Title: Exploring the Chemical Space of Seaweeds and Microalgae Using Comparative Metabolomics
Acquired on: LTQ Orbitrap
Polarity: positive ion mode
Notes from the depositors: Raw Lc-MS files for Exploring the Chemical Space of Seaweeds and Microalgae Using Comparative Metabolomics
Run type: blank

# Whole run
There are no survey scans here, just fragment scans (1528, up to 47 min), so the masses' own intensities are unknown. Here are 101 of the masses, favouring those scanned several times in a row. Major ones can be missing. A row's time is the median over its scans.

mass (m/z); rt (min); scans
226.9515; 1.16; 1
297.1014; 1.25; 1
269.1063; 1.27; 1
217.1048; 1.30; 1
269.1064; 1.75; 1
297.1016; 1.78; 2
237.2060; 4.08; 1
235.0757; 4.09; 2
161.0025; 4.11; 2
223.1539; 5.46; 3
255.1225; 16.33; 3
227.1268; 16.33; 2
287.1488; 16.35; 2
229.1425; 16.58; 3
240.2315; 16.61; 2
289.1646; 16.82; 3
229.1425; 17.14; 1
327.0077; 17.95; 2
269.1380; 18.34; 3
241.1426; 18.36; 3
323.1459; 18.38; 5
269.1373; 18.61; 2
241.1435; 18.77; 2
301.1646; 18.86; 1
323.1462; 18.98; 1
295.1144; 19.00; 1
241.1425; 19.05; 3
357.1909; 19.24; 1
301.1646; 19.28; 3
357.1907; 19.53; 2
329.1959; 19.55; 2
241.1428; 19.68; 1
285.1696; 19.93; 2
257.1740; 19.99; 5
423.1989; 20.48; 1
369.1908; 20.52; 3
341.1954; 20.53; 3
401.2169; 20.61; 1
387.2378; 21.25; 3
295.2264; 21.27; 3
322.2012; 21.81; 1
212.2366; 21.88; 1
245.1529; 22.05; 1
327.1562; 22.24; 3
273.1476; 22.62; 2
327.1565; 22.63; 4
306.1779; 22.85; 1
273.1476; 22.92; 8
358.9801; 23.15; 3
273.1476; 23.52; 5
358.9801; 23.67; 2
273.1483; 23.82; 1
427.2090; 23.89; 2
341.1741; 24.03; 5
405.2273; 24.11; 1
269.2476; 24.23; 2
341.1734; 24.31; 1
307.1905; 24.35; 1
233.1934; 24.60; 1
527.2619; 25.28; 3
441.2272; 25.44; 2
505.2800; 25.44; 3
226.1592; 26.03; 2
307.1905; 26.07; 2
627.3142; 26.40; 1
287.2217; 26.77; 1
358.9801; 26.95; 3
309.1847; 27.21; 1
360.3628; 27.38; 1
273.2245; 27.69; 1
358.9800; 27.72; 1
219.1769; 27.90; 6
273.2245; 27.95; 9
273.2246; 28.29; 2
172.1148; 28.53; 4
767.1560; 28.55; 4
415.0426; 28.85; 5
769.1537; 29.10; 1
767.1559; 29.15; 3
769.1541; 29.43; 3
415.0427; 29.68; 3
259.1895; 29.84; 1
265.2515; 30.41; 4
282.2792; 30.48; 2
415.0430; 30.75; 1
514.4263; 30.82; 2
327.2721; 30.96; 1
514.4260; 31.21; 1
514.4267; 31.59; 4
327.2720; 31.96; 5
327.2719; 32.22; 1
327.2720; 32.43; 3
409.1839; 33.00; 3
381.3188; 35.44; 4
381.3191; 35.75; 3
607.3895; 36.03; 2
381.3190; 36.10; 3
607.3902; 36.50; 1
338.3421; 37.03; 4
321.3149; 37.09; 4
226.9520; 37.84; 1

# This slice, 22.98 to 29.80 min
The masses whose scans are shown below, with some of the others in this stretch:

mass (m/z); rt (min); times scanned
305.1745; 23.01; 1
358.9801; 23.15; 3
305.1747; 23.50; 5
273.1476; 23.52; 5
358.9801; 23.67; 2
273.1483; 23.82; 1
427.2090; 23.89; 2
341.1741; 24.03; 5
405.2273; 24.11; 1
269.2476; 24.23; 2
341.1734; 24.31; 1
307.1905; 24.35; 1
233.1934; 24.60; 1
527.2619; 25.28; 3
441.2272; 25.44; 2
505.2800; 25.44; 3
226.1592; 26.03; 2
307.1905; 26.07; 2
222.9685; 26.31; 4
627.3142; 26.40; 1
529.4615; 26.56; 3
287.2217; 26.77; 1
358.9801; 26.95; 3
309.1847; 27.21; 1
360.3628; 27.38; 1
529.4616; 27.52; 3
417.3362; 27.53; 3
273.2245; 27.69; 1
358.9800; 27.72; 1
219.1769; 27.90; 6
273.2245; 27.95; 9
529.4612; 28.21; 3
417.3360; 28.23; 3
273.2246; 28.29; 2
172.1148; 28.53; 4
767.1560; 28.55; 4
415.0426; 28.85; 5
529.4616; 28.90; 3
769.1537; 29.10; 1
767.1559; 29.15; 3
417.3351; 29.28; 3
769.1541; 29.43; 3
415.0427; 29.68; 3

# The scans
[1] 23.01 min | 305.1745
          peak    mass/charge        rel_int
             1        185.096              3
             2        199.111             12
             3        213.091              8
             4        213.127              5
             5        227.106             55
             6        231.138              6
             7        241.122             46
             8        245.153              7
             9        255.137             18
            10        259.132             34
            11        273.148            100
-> Composition C18H25O4+; not identified further.
Peaks: 273.148 = C17H21O3+; 259.132 = C16H19O3+; 255.137 = C17H19O2+; 245.153 = C16H21O2+; 241.122 = C16H17O2+; 231.138 = C15H19O2+; 227.106 = C15H15O2+; 213.127 = C15H17O+; 199.111 = C14H15O+

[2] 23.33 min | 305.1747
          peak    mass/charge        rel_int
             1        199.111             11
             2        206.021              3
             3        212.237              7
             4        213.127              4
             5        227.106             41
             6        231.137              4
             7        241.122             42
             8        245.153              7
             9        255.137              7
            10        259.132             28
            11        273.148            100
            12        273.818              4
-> Composition C18H25O4+; not identified further.
Peaks: 273.148 = C17H21O3+; 259.132 = C16H19O3+; 255.137 = C17H19O2+; 245.153 = C16H21O2+; 241.122 = C16H17O2+; 231.137 = C15H19O2+; 227.106 = C15H15O2+; 213.127 = C15H17O+; 199.111 = C14H15O+

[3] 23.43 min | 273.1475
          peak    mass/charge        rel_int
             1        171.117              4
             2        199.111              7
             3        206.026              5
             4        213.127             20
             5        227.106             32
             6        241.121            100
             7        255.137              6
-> Best ion formula, uncertain: C17H21O3+.
Peaks: 255.137 = C17H19O2+; 241.121 = C16H17O2+; 227.106 = C15H15O2+; 213.127 = C15H17O+; 199.111 = C14H15O+; 171.117 = C13H15+

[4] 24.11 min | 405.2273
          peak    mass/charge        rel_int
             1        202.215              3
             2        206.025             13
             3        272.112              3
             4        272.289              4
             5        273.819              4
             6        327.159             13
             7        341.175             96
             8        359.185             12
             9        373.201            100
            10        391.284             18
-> Neutral losses: CH4O to 373.201, C2H6O to 359.185. Tentative formulas, best first: C23H33O6+, score 0.33.

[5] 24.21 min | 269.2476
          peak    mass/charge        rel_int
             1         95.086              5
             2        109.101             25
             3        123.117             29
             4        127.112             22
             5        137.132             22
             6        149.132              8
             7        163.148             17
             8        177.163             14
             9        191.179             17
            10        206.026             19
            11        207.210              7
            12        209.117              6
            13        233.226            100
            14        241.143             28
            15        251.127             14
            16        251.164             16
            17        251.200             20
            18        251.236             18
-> Likely formula C17H32O2 ([M+H]+, ion C17H33O2+).
Peaks: 251.236 = C17H31O+; 233.226 = C17H29+; 207.210 = C15H27+; 191.179 = C14H23+; 137.132 = C10H17+; 127.112 = C8H15O+; 123.117 = C9H15+; 109.101 = C8H13+; 95.086 = C7H11+
Structure candidates for C17H32O2 [M+H]+, most likely first: 0.07 CC1CC(C(C)(C)C2CCC(O)C(C)C2)CCC1O; 0.06 CC(O)CC1C(C)(O)CCC2C(C)(C)CCCC21C; 0.03 CCC1(O)CCC2C(C)(C)CCCC2(C)C1CCO; 0.84 not listed

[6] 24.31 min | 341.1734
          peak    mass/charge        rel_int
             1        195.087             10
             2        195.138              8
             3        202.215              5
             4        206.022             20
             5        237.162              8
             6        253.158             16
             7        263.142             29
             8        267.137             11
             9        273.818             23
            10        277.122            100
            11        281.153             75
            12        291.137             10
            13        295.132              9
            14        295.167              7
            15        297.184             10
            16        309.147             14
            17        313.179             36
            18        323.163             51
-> Best ion formula, uncertain: C21H25O4+.
Peaks: 313.179 = C20H25O3+; 297.184 = C20H25O2+; 295.132 = C19H19O3+; 291.137 = C20H19O2+; 281.153 = C19H21O2+; 277.122 = C19H17O2+; 267.137 = C18H19O2+; 263.142 = C19H19O+; 253.158 = C18H21O+; 195.138 = C12H19O2+

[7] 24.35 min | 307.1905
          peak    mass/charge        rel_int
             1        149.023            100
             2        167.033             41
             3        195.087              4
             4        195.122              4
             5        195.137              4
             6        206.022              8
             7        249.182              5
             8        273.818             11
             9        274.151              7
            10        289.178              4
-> Likely formula C18H26O4 ([M+H]+, ion C18H27O4+). Class: Benzene and substituted derivatives.
Peaks: 167.033 = C8H7O4+; 149.023 = C8H5O3+

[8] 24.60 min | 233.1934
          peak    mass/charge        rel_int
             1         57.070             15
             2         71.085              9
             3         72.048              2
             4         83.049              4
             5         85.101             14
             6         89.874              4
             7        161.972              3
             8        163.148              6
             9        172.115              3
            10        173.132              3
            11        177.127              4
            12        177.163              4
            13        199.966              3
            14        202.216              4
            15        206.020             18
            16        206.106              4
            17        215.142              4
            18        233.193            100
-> Best ion formula, uncertain: C13H29OS+. This spectrum alone may not be enough to confirm it.

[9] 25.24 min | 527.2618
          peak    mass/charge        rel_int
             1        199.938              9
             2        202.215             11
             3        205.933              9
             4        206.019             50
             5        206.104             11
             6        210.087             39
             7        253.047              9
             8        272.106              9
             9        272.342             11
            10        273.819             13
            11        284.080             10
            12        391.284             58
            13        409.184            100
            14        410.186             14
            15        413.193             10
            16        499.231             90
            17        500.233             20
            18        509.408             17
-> Best ion formula, uncertain: C28H40NaO8+.
Peaks: 499.231 = C26H36NaO8+; 413.193 = C22H30NaO6+; 409.184 = C19H30NaO8+; 391.284 = C24H39O4+; 253.047 = C13H10NaO4+; 206.019 = C8H7NaO5+•

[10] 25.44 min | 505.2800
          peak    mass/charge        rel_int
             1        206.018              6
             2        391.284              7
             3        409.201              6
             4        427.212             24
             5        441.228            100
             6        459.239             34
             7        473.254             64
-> Likely formula C28H40O8 ([M+H]+, ion C28H41O8+).
Peaks: 473.254 = C27H37O7+; 459.239 = C26H35O7+; 441.228 = C26H33O6+; 427.212 = C25H31O6+; 409.201 = C25H29O5+; 391.284 = C24H39O4+

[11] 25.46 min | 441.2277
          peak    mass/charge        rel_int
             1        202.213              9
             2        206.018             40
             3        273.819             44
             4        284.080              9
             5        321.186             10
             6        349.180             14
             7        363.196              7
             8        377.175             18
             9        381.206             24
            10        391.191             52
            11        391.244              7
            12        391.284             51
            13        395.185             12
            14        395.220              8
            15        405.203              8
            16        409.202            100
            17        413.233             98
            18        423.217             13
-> Neutral losses: H2O to 423.217, CO to 413.233, CH4O to 409.202, C2H4O2 to 381.206. Tentative formulas, best first: C26H33O6+, score 0.91. If C26H33O6+: assigned ions: 423.217 C26H31O5+, 413.233 C25H33O5+, 409.202 C25H29O5+, 395.185 C24H27O5+, 391.191 C25H27O4+, 381.206 C24H29O4+, 377.175 C24H25O4+, 363.196 C24H27O3+, 349.180 C23H25O3+.

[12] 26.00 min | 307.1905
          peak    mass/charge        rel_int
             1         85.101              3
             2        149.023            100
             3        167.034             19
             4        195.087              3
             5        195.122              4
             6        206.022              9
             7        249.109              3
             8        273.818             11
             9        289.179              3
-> Likely formula C18H26O4 ([M+H]+, ion C18H27O4+). Class: Benzene and substituted derivatives.
Peaks: 167.034 = C8H7O4+; 149.023 = C8H5O3+

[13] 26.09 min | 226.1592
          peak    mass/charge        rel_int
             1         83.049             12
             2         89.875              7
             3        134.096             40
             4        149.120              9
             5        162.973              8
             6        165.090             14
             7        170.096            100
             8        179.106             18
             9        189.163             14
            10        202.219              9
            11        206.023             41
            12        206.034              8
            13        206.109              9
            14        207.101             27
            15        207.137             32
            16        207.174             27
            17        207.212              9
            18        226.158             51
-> Composition C16H20N+; not identified further.

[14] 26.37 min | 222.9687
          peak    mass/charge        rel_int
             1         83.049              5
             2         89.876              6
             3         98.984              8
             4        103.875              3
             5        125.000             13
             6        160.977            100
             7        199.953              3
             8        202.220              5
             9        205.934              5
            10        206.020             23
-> Composition C4H10Cl2O4P+; not identified further. Possibly formed in the source.

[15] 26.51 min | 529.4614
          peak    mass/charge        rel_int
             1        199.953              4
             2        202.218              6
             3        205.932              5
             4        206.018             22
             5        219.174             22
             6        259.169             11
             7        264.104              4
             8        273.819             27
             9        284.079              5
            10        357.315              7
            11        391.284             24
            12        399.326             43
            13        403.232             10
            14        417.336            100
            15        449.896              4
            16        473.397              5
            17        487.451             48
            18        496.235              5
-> Neutral losses: C2H2O to 487.451. Tentative formulas, best first: C35H61O3+, score 0.61. Top candidate: [M+H]+ of C35H60O3. If C35H61O3+: fragment formulas: 487.451 C33H59O2+, 417.336 C27H45O3+, 399.326 C27H43O2+, 357.315 C25H41O+, 259.169 C17H23O2+, 219.174 C15H23O+.

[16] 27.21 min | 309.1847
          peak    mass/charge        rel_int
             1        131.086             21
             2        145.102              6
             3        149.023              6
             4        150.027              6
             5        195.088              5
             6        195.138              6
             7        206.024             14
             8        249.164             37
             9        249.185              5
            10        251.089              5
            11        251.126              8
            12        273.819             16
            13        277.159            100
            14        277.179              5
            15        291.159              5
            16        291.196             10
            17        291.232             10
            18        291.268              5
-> Best ion formula, uncertain: C21H25O2+.
Peaks: 277.159 = C20H21O+; 249.164 = C19H21+; 195.138 = C12H19O2+; 145.102 = C11H13+; 131.086 = C10H11+

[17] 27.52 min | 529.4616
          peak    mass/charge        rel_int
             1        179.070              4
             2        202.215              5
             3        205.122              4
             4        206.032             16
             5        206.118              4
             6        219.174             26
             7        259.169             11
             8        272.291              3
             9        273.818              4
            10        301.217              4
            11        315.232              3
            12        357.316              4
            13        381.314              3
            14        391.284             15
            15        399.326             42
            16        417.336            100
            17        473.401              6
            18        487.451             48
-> Neutral losses: C2H2O to 487.451. Tentative formulas, best first: C35H61O3+, score 0.77. Top candidate: [M+H]+ of C35H60O3. If C35H61O3+: fragments: 487.451 C33H59O2+, 417.336 C27H45O3+, 399.326 C27H43O2+, 301.217 C20H29O2+, 259.169 C17H23O2+, 219.174 C15H23O+.

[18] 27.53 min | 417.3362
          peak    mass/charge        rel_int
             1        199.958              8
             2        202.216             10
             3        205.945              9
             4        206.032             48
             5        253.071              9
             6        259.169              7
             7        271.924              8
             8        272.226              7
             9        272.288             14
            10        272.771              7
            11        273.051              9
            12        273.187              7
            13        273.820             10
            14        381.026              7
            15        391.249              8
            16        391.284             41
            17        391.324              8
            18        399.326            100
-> Likely formula C27H44O3 ([M+H]+, ion C27H45O3+). Some main peaks are unassigned, so the spectrum may be mixed.

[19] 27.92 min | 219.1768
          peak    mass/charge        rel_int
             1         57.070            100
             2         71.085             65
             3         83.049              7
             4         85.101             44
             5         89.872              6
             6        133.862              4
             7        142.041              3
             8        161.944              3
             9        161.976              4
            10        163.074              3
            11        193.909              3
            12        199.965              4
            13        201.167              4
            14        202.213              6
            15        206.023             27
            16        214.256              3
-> Low-mass fragments fit 85.101 C6H13+, 71.085 C5H11+, 57.070 C4H9+.

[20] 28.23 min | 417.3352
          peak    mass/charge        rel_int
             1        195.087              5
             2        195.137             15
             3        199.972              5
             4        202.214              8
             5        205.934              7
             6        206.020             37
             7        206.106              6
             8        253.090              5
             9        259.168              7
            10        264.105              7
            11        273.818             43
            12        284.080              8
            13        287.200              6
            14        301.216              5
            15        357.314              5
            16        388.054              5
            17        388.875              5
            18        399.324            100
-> Best ion formula, uncertain: C27H45O3+. This scan alone may not settle the call.

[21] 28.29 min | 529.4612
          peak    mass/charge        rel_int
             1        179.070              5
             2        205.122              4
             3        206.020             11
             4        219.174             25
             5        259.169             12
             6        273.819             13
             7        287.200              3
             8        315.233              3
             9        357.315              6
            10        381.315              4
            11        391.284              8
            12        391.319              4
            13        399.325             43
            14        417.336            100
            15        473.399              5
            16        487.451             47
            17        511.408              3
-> Neutral losses: C2H2O to 487.451. Tentative formulas, best first: C35H61O3+, score 0.79. Top candidate: [M+H]+ of C35H60O3. If C35H61O3+: peaks explained: 487.451 C33H59O2+, 473.399 C31H53O3+, 417.336 C27H45O3+, 399.325 C27H43O2+, 357.315 C25H41O+, 259.169 C17H23O2+, 219.174 C15H23O+, 179.070 C10H11O3+.

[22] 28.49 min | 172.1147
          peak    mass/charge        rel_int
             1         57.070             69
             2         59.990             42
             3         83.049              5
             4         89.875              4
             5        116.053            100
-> Neutral losses: C4H8 to 116.053. Low-mass fragments fit 57.070 C4H9+.

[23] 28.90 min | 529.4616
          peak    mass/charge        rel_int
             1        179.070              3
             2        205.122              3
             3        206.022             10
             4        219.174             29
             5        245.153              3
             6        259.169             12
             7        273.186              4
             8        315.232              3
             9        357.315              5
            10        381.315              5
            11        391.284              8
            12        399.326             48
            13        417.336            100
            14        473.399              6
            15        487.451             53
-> Neutral losses: C2H2O to 487.451. Tentative formulas, best first: C35H61O3+, score 0.78. Top candidate: [M+H]+ of C35H60O3. If C35H61O3+: assigned ions: 487.451 C33H59O2+, 473.399 C31H53O3+, 417.336 C27H45O3+, 399.326 C27H43O2+, 357.315 C25H41O+, 273.186 C18H25O2+, 259.169 C17H23O2+, 219.174 C15H23O+.

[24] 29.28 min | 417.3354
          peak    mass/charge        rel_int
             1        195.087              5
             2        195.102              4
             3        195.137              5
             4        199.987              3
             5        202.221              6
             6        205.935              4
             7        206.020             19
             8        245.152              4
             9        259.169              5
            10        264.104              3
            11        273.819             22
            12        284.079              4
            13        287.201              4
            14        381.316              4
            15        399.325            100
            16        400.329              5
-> Neutral losses: H2O to 399.325. Tentative formulas, best first: C27H45O3+, score 0.76. If C27H45O3+: assigned ions: 399.325 C27H43O2+, 381.316 C27H41O+, 287.201 C19H27O2+, 259.169 C17H23O2+, 195.137 C12H19O2+.

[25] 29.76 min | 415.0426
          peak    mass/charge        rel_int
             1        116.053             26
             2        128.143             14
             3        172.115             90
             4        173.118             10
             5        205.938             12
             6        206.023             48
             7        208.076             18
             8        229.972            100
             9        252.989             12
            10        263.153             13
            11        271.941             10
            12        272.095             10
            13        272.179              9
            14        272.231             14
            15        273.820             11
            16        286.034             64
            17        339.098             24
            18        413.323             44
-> Neutral losses: C6H10O5 to 252.989. Low-mass fragments fit 128.143 C8H18N+.

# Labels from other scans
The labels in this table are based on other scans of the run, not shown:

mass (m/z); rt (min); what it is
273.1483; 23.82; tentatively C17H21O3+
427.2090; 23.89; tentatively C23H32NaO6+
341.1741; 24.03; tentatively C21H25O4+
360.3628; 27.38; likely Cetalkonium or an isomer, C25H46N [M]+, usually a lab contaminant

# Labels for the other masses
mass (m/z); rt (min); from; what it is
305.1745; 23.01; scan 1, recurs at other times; C18H25O4+ (perhaps background, or a peak's tail)
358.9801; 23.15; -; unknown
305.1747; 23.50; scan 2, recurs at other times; C18H25O4+ (perhaps background, or a peak's tail)
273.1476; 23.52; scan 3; tentatively C17H21O3+
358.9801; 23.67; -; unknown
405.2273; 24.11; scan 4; unknown
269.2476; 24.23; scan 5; probably C17H32O2 [M+H]+
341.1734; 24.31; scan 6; tentatively C21H25O4+
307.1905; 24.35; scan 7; probably C18H26O4 [M+H]+
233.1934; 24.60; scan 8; tentatively C13H29OS+
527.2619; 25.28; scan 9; tentatively C28H40NaO8+
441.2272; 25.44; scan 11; unknown
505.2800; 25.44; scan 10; probably C28H40O8 [M+H]+
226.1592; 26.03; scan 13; probably C16H20N+
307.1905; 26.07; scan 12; probably C18H26O4 [M+H]+
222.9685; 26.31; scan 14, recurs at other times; probably C4H10Cl2O4P+ (perhaps background, or a peak's tail)
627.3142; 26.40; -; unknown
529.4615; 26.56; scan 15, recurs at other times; unknown (perhaps background, or a peak's tail)
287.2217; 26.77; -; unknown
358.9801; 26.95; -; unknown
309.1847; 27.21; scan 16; tentatively C21H25O2+
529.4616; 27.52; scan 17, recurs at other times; unknown (perhaps background, or a peak's tail)
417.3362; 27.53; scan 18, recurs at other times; probably C27H44O3 [M+H]+ (the spectrum may be mixed) (perhaps background, or a peak's tail)
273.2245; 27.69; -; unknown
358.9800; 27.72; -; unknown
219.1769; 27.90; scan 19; unknown
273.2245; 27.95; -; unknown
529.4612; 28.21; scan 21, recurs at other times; unknown (perhaps background, or a peak's tail)
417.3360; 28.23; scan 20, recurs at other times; tentatively C27H45O3+ (perhaps background, or a peak's tail)
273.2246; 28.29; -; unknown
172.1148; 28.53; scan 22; unknown
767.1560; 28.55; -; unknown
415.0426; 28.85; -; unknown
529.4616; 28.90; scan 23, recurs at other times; unknown (perhaps background, or a peak's tail)
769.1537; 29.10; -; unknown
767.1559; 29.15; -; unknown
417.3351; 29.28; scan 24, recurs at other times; unknown (perhaps background, or a peak's tail)
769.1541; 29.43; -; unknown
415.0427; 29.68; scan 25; unknown